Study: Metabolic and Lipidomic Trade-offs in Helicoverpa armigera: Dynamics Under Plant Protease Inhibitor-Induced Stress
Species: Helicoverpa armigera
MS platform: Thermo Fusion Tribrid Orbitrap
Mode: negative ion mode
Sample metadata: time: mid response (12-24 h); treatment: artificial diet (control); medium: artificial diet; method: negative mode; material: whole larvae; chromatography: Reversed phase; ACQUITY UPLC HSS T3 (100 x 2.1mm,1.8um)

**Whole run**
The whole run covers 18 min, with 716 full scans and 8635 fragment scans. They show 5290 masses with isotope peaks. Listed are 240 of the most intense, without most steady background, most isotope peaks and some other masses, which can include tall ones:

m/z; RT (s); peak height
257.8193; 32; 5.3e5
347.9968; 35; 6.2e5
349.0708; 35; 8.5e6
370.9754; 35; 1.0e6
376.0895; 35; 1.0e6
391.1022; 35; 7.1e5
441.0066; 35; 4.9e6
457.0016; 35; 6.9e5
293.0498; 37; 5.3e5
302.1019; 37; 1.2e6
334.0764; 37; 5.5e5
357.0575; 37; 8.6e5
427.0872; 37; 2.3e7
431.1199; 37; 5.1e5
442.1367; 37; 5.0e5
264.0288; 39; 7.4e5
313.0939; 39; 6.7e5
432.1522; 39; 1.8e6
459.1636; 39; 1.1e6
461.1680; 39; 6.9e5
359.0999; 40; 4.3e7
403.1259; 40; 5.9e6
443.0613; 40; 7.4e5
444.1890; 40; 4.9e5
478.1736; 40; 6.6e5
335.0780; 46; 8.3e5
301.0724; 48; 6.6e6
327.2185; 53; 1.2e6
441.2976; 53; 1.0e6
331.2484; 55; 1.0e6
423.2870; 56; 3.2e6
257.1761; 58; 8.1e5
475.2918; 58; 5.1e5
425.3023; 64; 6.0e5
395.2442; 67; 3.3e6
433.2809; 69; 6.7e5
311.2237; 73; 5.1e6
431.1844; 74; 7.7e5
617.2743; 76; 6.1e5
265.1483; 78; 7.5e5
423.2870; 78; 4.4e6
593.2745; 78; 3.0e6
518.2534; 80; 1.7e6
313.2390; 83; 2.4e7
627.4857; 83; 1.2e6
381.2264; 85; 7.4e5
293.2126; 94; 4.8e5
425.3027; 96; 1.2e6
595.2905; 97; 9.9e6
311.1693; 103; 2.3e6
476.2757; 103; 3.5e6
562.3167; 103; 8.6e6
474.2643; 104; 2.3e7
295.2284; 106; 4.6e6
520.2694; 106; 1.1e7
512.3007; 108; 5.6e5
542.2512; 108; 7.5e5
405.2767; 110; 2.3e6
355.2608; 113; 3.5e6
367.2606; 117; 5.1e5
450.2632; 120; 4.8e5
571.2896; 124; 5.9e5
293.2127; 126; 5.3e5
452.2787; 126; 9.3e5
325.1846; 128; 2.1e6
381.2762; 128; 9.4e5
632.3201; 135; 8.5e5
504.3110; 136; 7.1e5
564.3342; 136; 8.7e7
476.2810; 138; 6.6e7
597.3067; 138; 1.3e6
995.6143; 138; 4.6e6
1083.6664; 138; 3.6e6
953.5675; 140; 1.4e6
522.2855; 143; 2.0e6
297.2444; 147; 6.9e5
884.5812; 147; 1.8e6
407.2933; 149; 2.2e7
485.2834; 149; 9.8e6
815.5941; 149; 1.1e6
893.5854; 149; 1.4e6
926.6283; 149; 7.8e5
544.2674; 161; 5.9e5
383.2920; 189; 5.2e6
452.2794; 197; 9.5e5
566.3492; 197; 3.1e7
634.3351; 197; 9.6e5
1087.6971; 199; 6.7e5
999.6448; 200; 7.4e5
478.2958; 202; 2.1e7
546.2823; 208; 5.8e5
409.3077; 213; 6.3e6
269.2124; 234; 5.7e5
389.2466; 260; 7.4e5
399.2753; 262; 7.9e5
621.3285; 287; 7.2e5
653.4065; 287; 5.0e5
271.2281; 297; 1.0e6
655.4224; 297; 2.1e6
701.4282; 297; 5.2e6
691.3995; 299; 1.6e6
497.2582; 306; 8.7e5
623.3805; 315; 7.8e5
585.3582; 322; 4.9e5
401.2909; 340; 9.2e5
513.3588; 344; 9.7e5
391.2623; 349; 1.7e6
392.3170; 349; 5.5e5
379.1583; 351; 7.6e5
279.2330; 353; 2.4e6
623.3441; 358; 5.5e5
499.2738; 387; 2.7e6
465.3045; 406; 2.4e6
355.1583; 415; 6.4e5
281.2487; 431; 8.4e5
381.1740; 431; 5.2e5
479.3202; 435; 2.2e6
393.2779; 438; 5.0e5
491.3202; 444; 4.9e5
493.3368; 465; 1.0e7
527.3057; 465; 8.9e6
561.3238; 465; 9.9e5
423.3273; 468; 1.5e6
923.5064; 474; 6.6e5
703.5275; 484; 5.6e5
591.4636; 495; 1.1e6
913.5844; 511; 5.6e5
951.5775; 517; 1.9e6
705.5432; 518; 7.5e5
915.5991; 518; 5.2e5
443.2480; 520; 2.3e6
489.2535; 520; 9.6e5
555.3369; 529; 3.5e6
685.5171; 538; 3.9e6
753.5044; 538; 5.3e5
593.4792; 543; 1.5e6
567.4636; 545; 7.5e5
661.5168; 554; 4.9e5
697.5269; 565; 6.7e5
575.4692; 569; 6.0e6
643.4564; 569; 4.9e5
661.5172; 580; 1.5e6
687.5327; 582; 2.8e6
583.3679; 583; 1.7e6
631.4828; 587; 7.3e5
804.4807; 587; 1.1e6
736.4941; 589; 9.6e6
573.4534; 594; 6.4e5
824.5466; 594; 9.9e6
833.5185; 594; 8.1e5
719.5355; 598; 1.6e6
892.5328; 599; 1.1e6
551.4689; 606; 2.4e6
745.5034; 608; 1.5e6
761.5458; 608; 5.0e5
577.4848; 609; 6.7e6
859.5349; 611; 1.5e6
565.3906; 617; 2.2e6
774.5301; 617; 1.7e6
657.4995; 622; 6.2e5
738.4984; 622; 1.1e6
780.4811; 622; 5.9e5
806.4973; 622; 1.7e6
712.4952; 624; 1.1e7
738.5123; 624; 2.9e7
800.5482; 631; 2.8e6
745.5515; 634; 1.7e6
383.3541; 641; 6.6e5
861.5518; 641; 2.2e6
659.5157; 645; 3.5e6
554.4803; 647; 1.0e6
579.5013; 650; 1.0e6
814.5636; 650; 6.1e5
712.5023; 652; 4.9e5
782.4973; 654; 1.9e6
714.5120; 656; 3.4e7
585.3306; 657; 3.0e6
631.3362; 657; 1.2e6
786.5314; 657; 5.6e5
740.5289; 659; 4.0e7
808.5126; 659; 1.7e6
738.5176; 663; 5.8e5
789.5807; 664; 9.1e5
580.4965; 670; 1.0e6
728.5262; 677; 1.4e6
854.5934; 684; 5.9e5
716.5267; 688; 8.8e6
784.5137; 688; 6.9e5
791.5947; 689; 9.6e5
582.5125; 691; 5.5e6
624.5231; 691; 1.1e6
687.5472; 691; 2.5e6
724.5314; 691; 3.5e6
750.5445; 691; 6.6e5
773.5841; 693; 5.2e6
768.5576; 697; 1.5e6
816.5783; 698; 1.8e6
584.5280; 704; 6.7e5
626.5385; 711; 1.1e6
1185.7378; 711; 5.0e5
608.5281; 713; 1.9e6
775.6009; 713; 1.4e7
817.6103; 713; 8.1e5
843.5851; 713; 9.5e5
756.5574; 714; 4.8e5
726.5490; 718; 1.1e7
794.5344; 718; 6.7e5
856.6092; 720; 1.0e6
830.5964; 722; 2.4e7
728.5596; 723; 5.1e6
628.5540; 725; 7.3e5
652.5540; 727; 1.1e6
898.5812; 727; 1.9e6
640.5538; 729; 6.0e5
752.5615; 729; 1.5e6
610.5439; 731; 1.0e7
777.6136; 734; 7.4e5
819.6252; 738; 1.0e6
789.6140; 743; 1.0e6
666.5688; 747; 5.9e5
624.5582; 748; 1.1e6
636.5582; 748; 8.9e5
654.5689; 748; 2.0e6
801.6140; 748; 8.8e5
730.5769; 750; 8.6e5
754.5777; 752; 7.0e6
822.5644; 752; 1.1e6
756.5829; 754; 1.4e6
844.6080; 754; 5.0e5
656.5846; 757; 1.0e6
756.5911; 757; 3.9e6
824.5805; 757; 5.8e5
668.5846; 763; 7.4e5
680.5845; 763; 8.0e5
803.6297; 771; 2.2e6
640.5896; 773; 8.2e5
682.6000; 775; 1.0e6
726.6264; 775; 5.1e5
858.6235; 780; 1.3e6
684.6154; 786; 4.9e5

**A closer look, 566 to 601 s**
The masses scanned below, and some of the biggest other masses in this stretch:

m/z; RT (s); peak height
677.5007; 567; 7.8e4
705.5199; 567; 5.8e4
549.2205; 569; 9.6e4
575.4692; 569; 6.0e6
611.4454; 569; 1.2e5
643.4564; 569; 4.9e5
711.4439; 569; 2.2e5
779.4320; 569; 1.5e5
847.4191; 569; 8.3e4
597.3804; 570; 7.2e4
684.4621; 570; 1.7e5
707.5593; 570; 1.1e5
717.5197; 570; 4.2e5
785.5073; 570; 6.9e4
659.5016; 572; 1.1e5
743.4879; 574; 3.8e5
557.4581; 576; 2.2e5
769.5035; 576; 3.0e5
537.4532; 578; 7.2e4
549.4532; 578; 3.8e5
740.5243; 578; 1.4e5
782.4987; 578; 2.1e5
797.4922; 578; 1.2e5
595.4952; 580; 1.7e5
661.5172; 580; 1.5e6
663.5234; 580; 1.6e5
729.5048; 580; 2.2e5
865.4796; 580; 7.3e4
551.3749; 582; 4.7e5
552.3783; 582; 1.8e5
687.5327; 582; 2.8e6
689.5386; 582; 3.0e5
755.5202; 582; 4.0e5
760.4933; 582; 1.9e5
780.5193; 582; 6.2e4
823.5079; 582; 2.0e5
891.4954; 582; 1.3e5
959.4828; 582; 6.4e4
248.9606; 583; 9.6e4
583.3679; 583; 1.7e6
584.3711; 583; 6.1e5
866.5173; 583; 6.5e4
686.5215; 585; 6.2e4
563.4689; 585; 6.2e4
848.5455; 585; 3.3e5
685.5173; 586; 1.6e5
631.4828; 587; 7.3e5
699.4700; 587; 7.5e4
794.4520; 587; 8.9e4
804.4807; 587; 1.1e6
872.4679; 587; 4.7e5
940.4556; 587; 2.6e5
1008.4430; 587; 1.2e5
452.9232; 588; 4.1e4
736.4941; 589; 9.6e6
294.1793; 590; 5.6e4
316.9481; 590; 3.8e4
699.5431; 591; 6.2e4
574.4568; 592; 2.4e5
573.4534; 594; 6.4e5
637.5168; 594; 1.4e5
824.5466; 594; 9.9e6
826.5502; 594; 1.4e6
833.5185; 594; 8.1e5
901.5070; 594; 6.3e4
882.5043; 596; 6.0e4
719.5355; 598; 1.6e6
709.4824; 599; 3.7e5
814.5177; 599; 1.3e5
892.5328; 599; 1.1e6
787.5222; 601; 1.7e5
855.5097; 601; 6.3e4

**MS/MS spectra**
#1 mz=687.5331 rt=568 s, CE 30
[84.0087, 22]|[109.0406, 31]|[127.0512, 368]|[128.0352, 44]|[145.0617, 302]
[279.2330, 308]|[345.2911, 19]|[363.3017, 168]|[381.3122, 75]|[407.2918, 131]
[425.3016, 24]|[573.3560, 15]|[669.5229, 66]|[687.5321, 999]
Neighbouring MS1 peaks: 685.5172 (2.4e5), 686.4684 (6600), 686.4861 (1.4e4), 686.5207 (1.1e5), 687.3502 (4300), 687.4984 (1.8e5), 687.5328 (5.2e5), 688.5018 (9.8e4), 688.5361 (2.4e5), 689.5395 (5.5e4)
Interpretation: Assigned product ions: 407.2918 C23H39N2O4-, 381.3122 C22H41N2O3-, 363.3017 C22H39N2O2-, 279.2330 C18H31O2-, 145.0617 C5H9N2O3-, 127.0512 C5H7N2O2-. Composition C41H71N2O6-; not identified further.

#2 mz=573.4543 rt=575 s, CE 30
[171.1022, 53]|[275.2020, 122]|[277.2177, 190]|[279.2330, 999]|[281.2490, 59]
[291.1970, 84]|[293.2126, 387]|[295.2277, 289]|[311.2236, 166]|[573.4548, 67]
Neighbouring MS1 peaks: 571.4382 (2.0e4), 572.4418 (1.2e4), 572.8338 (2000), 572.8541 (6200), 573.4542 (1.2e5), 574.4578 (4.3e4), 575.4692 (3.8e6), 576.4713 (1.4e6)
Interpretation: Peaks explained: 295.2277 C18H31O3-, 293.2126 C18H29O3-, 279.2330 C18H31O2-, 277.2177 C18H29O2-. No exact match. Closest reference: *OC(C=CCCCCCC)CCCCCCC(=O)O with * = one 18:2 acyl chain ([M-H]- 531.4419), shifted by +42.0106 (+C2H2O). 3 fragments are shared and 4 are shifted. Ion C36H61O5-, neutral C36H62O5. The formula is firmer than the structure.

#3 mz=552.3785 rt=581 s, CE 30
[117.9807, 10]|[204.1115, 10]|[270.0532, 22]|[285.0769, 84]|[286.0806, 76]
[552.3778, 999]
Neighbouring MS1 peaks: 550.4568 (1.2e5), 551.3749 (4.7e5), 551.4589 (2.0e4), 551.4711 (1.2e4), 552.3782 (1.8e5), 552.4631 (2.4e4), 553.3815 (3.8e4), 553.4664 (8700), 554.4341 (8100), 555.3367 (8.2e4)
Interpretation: C35H51O5-; most likely C35H52O5 as [M-H]-. No structure assigned. What was isolated is the M+1 isotope of that ion.

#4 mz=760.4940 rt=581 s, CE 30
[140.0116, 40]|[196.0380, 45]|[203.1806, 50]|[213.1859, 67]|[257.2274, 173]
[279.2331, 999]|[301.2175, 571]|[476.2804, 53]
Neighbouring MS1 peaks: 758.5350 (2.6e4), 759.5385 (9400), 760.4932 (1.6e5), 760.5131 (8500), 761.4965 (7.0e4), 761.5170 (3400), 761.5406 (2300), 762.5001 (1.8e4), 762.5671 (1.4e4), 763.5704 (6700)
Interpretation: Fragments: 301.2175 C20H29O2-, 279.2331 C18H31O2-, 257.2274 C19H29-, 213.1859 C13H25O2-. Lipid: PE 18:2_20:5 (C43H72NO8P, [M-H]-).

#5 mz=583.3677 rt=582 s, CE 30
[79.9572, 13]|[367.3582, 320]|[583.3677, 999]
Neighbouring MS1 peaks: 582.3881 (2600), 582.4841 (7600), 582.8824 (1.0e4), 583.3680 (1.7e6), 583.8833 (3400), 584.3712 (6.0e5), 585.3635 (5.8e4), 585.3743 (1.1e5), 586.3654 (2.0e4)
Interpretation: C32H55O7S-; most likely C32H56O7S as [M-H]-. No structure assigned.
Ranked candidates for C32H56O7S [M-H]-:
  CCCCCCCCCCCCCCCCCCCCCCCC(=O)OCCc1ccc(O)c(OS(=O)(=O)O)c1 (in silico): 11%
  CCCCCCCCCCCCCCCCCCCCCCCC(=O)OCCc1ccc(OS(=O)(=O)O)c(O)c1 (in silico): 3%
  not listed: 86%

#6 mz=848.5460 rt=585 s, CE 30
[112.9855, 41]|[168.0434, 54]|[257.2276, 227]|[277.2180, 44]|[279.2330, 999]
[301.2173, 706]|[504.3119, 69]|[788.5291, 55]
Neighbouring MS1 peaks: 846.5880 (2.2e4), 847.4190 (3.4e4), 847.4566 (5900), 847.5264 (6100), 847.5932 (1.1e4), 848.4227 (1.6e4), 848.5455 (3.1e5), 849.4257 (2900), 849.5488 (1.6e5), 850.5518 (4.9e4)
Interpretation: Peaks explained: 301.2173 C20H29O2-, 279.2330 C18H31O2-, 257.2276 C19H29-. Fragments are those of a phosphatidylcholine. Mass fits PC 18:2_20:5, C46H78NO8P, as [M+HCOO]-.

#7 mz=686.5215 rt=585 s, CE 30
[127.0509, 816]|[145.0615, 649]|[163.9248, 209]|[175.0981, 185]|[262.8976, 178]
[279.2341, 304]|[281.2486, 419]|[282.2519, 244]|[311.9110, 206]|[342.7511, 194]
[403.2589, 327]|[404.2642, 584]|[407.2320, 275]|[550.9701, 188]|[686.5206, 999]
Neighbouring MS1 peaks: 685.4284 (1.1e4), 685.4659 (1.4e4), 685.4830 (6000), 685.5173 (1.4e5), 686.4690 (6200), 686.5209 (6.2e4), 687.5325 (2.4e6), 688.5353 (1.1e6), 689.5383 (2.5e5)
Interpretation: C41H69N2O6-; most likely C41H70N2O6 as [M-H]-. No structure assigned. What was isolated is the M+1 isotope of that ion.

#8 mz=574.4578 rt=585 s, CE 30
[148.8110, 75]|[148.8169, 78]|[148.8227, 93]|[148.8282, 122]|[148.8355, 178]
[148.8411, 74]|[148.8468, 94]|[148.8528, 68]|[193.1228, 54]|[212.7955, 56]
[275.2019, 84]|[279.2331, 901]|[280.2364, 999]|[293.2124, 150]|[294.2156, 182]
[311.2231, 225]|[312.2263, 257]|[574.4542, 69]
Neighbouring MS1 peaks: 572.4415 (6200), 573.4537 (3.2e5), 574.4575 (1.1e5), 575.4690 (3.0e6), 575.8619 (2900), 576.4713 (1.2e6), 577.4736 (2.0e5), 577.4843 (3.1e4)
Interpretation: Composition C36H61O5-; not identified further. What was isolated is the M+1 isotope of that ion.

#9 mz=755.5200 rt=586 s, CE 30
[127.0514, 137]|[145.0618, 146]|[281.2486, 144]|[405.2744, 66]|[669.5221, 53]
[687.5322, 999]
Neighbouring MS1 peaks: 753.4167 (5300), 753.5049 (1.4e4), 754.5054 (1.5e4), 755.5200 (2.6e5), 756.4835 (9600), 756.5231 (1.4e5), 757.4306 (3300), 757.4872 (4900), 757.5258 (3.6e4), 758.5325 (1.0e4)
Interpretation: C42H72N2NaO8-; most likely C41H72N2O6 as [M-H+HCOONa]-. No structure assigned. This ion alone may not settle the call.

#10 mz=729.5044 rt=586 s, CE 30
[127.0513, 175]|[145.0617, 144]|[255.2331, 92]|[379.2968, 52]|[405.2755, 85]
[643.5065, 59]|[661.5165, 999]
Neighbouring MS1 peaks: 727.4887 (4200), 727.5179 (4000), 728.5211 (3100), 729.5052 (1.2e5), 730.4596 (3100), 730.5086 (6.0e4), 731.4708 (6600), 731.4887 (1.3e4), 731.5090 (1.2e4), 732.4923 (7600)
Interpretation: Tentative composition C40H70N2NaO8-. This ion alone may not settle the call.

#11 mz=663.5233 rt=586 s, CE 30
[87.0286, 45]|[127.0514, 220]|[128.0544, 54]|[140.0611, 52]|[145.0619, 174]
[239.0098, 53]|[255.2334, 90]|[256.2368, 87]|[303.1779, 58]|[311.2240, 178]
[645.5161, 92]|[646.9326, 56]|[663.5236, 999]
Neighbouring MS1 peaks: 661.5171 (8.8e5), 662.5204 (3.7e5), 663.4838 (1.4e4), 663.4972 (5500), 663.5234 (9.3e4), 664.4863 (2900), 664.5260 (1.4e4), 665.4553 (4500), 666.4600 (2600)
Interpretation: Tentative composition C39H69N2O6-. What was isolated is the M+2 isotope of that ion.

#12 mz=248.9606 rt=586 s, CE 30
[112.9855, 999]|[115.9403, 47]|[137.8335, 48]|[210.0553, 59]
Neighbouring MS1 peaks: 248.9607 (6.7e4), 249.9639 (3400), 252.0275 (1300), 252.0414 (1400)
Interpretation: Reads as inorganic or metal-containing ion.

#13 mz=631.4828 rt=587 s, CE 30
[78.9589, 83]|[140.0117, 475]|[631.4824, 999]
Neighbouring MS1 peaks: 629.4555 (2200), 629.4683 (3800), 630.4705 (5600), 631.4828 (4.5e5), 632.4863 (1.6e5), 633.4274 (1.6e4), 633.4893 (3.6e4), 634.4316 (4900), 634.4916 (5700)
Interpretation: Lipid PE-Cer 32:1;O2 (C34H69N2O6P, [M-H]-); chains and positions are not fixed.

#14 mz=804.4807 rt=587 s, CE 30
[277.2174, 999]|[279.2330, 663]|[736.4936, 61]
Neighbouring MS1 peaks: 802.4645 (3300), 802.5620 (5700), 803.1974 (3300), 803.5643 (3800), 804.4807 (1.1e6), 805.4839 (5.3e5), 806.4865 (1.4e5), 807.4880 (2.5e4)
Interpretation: Lipid PE 36:5 (C41H72NO8P, [M-H+HCOONa]-); chains and positions are not fixed. This ion alone may not settle the call.

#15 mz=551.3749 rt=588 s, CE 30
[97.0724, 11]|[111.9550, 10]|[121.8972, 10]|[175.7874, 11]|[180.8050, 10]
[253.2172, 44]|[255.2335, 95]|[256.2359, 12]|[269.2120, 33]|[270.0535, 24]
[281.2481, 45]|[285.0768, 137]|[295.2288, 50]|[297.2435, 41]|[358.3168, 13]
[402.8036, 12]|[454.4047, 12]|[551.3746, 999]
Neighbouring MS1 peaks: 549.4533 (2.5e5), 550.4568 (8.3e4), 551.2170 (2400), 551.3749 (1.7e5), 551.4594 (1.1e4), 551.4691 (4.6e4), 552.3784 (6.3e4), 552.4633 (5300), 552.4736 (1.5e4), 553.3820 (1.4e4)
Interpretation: C35H51O5-; most likely C35H52O5 as [M-H]-. No structure assigned.

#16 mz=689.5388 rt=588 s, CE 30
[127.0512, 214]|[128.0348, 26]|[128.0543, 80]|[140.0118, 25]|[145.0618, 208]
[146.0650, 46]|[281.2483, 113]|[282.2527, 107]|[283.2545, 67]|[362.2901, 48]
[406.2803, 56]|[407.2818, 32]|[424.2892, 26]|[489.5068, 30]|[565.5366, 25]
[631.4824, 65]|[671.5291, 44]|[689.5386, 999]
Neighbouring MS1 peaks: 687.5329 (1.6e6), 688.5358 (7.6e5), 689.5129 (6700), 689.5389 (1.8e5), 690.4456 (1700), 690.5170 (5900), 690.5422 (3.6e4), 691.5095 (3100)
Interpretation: Neutral losses: H2O to 671.5291. C41H71N2O6-; most likely C41H72N2O6 as [M-H]-. No structure assigned. What was isolated is the M+2 isotope of that ion.

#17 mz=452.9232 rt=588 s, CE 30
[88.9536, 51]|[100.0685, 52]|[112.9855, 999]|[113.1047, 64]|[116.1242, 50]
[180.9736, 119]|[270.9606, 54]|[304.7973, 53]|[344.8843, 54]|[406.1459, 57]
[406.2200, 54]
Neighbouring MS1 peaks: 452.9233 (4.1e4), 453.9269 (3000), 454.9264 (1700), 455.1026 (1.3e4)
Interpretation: Reads as inorganic or metal-containing ion.

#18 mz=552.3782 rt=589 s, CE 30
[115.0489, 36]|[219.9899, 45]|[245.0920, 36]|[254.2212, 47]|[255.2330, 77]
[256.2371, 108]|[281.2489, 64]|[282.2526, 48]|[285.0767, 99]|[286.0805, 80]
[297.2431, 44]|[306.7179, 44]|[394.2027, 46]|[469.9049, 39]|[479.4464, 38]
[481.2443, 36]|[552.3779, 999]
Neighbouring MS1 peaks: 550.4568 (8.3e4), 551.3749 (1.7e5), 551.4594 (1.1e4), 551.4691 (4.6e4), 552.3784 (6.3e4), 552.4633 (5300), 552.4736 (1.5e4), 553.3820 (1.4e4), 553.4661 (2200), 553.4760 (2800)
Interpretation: Composition C35H51O5-; not identified further. What was isolated is the M+1 isotope of that ion.

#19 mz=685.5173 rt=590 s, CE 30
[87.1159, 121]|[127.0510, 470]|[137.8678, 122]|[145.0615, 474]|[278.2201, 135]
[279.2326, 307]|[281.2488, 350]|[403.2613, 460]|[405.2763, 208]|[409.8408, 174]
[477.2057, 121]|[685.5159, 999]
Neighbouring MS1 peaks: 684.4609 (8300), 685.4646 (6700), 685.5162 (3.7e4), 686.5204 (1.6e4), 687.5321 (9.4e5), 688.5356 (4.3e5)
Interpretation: Assigned ions: 403.2613 C23H35N2O4-, 145.0615 C5H9N2O3-, 127.0510 C5H7N2O2-. C41H69N2O6-; most likely C41H70N2O6 as [M-H]-. No structure assigned.
Ranked candidates for C41H70N2O6 [M-H]-:
  CCCCCCCCC=CCCCCCCCC(=O)OC(C)C=CCC=CCC=CCCCCCCCC(=O)NC(CCC(N)=O)C(=O)O (in silico): 10%
  CCC=CCC=CCC=CC(CCCCCCC(=O)NC(CCC(N)=O)C(=O)O)OC(=O)CCCCCCCC=CCCCCCCCC (in silico): 4%
  CCC=CCC=CC(C=CCCCCCCCC(=O)NC(CCC(N)=O)C(=O)O)OC(=O)CCCCCCCC=CCCCCCCCC (in silico): 3%
  not listed: 83%

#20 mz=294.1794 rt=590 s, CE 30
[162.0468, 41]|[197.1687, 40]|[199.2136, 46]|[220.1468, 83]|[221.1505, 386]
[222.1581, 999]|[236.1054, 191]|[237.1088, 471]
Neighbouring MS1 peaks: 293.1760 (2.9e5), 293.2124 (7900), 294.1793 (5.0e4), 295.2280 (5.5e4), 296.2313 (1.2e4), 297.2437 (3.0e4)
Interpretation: Composition C17H25O4-; not identified further. What was isolated is the M+1 isotope of that ion.

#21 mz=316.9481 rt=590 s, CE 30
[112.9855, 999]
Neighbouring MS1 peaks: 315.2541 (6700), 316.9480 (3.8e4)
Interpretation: Reads as inorganic or metal-containing ion.

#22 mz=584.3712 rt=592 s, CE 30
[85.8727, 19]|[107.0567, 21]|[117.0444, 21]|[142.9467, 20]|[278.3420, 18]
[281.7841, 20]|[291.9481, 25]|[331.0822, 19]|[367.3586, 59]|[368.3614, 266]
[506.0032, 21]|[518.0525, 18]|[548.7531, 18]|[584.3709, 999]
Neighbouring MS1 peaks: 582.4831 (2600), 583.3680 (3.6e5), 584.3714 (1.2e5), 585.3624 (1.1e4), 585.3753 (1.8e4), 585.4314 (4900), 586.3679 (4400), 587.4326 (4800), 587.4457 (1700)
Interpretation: Tentative composition C32H55O7S-. What was isolated is the M+1 isotope of that ion.

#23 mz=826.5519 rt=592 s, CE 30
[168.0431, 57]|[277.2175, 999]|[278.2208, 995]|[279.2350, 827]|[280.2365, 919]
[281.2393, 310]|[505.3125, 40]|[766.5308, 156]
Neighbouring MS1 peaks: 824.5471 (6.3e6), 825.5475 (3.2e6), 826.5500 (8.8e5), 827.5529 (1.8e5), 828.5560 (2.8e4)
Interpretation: Neutral losses: C2H4O2 to 766.5308. Tentative composition C45H79NO10P-. What was isolated is the M+2 isotope of that ion.

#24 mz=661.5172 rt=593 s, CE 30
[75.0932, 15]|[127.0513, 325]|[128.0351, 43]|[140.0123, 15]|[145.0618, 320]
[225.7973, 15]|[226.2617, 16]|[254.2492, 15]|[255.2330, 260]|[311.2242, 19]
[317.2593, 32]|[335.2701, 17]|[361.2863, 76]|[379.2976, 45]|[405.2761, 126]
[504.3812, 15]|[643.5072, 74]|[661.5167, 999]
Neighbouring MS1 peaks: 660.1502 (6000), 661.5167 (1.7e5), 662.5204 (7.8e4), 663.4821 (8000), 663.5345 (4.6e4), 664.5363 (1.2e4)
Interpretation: Neutral losses: H2O to 643.5072. Tentative composition C39H69N2O6-.

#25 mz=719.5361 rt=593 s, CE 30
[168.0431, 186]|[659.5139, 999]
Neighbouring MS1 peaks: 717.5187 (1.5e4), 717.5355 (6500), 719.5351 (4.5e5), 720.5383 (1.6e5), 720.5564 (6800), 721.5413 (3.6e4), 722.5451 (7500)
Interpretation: Neutral losses: C2H4O2 to 659.5139. Probably SM 32:1;O2, C37H75N2O6P, as [M+HCOO]-.

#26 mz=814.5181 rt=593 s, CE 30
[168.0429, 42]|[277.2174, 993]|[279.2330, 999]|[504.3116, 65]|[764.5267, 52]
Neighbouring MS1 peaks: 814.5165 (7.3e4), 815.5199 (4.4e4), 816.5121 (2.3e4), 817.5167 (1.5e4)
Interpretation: C44H78ClNO8P-; most likely C44H78NO8P as [M+Cl]-. No structure assigned.

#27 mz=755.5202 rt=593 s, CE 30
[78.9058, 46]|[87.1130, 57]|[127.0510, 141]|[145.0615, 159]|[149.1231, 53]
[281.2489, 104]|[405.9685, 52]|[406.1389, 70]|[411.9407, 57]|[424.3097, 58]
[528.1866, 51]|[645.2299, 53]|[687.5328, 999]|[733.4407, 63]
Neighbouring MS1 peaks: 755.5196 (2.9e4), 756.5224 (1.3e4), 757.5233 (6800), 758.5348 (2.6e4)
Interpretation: Tentative composition C42H72N2NaO8-. This ion alone may not settle the call.

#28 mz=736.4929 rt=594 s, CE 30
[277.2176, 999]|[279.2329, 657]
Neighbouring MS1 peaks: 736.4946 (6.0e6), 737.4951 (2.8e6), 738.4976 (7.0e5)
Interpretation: Comes out with scan 14, and the two masses fit one molecule, C41H72NO8P, as [M-H+HCOONa]- there and [M-H]- here. [M-H]- of PE 18:2_18:3, C41H72NO8P (rule-based lipid annotation).

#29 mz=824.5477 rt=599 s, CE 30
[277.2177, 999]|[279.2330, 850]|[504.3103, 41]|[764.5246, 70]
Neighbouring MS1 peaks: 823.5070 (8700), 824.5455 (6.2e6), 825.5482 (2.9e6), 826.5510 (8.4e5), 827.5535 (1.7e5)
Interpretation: Appears at about the same time as scan 26, and the two masses fit one molecule, C44H78NO8P, as [M+Cl]- there and [M+HCOO]- here. Level 3: PC 18:2_18:3 | C44H78NO8P | [M+HCOO]-.

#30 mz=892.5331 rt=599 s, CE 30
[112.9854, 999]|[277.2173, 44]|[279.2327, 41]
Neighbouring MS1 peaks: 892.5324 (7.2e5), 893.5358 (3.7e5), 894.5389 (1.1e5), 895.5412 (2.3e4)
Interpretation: Comes out with scan 29, and together they fit one molecule, C44H78NO8P, as [M+HCOO]- there and [M+HCOO+HCOONa]- here. The ion is then C46H80NNaO12P-.

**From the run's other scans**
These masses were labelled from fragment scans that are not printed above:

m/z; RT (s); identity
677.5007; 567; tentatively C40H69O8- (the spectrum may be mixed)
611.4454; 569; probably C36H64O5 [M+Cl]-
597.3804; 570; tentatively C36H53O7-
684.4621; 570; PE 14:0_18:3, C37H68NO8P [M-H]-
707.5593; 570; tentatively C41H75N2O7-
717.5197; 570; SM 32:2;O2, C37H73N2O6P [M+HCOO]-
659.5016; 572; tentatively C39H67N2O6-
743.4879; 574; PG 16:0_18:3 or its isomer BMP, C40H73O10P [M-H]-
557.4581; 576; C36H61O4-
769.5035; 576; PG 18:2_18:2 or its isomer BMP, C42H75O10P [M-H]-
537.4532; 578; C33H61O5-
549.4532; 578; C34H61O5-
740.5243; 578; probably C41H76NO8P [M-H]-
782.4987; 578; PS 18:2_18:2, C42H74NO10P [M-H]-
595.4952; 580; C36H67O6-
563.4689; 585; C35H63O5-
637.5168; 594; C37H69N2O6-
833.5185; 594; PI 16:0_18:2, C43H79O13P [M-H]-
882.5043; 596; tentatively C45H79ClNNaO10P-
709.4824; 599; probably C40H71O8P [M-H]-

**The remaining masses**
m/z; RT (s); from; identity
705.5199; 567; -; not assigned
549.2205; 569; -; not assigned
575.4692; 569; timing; probably [M-H]- of the molecule that gives 611.4454 (C36H64O5)
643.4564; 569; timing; probably [M-H+HCOONa]- of the molecule that gives 611.4454 (C36H64O5)
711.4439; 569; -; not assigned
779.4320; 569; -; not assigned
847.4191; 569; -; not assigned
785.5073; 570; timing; probably [M+HCOO+HCOONa]- of the molecule that gives 717.5197 (SM 32:2;O2)
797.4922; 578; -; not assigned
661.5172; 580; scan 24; tentatively C39H69N2O6-
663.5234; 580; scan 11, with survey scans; probably an isotope peak of 661.5172
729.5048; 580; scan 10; tentatively C40H70N2NaO8-
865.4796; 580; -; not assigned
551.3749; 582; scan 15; probably C35H52O5 [M-H]-
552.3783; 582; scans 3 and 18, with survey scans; probably an isotope peak of 551.3749
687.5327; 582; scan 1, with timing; probably [M-H]- of the molecule that gives 755.5202 (C41H72N2O6)
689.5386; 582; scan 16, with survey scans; probably an isotope peak of 687.5327
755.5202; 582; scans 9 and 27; probably C41H72N2O6 [M-H+HCOONa]-
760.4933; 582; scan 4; PE 18:2_20:5, C43H72NO8P [M-H]-
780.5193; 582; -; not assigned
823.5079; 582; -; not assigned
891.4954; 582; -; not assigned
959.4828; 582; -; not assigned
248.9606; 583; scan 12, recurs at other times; probably an inorganic or metal-containing ion (perhaps background, or a peak's tail)
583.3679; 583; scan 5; probably C32H56O7S [M-H]-
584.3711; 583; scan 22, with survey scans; probably an isotope peak of 583.3679
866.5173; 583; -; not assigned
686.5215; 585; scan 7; perhaps an isotope peak of C41H69N2O6-
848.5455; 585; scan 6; PC 18:2_20:5, C46H78NO8P [M+HCOO]-
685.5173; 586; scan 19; probably C41H70N2O6 [M-H]-
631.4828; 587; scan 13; PE-Cer 32:1;O2, C34H69N2O6P [M-H]-
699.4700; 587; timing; probably [M-H+HCOONa]- of the molecule that gives 631.4828 (PE-Cer 32:1;O2)
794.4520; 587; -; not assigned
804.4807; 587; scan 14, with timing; probably [M-H+HCOONa]- of the molecule that gives 736.4941 (PE 18:2_18:3)
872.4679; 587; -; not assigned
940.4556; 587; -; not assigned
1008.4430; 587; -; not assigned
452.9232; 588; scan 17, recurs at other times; probably an inorganic or metal-containing ion (perhaps background, or a peak's tail)
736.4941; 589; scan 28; PE 18:2_18:3, C41H72NO8P [M-H]-
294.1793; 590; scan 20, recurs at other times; perhaps an isotope peak of C17H25O4- (perhaps background, or a peak's tail)
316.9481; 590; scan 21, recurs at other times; probably an inorganic or metal-containing ion (perhaps background, or a peak's tail)
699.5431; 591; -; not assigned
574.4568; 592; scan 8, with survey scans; probably an isotope peak of 573.4534
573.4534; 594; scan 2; probably C36H62O5 [M-H]-
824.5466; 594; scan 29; PC 18:2_18:3, C44H78NO8P [M+HCOO]-
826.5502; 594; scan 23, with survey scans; probably an isotope peak of 824.5466
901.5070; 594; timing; probably [M-H+HCOONa]- of the molecule that gives 833.5185 (PI 16:0_18:2)
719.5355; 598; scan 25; likely SM 32:1;O2, C37H75N2O6P [M+HCOO]-
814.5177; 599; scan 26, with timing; probably [M+Cl]- of the molecule that gives 824.5466 (PC 18:2_18:3)
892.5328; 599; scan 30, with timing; probably [M+HCOO+HCOONa]- of the molecule that gives 824.5466 (PC 18:2_18:3)
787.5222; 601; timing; probably [M+HCOO+HCOONa]- of the molecule that gives 719.5355 (likely SM 32:1;O2)
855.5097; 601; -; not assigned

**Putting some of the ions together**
- At 569 s, 3 masses probably come from one molecule, C36H64O5: 611.4454 [M+Cl]-, 575.4692 [M-H]- and 643.4564 [M-H+HCOONa]-.
- At 570 s, 2 masses probably come from one molecule, SM 32:2;O2 (C37H73N2O6P): 717.5197 [M+HCOO]- and 785.5073 [M+HCOO+HCOONa]-.
- At 582 s, 2 masses probably come from one molecule, C41H72N2O6: 755.5202 [M-H+HCOONa]- and 687.5327 [M-H]-.
- At 587 s, 2 masses probably come from one molecule, PE-Cer 32:1;O2 (C34H69N2O6P): 631.4828 [M-H]- and 699.4700 [M-H+HCOONa]-.
- At 589 s, 2 masses probably come from one molecule, PE 18:2_18:3 (C41H72NO8P): 736.4941 [M-H]- and 804.4807 [M-H+HCOONa]-.
- At 594 s, 3 masses probably come from one molecule, PC 18:2_18:3 (C44H78NO8P): 824.5466 [M+HCOO]-, 814.5177 [M+Cl]- and 892.5328 [M+HCOO+HCOONa]-.
- At 594 s, 2 masses probably come from one molecule, PI 16:0_18:2 (C43H79O13P): 833.5185 [M-H]- and 901.5070 [M-H+HCOONa]-.
- At 598 s, 2 masses probably come from one molecule, likely SM 32:1;O2 (C37H75N2O6P): 719.5355 [M+HCOO]- and 787.5222 [M+HCOO+HCOONa]-.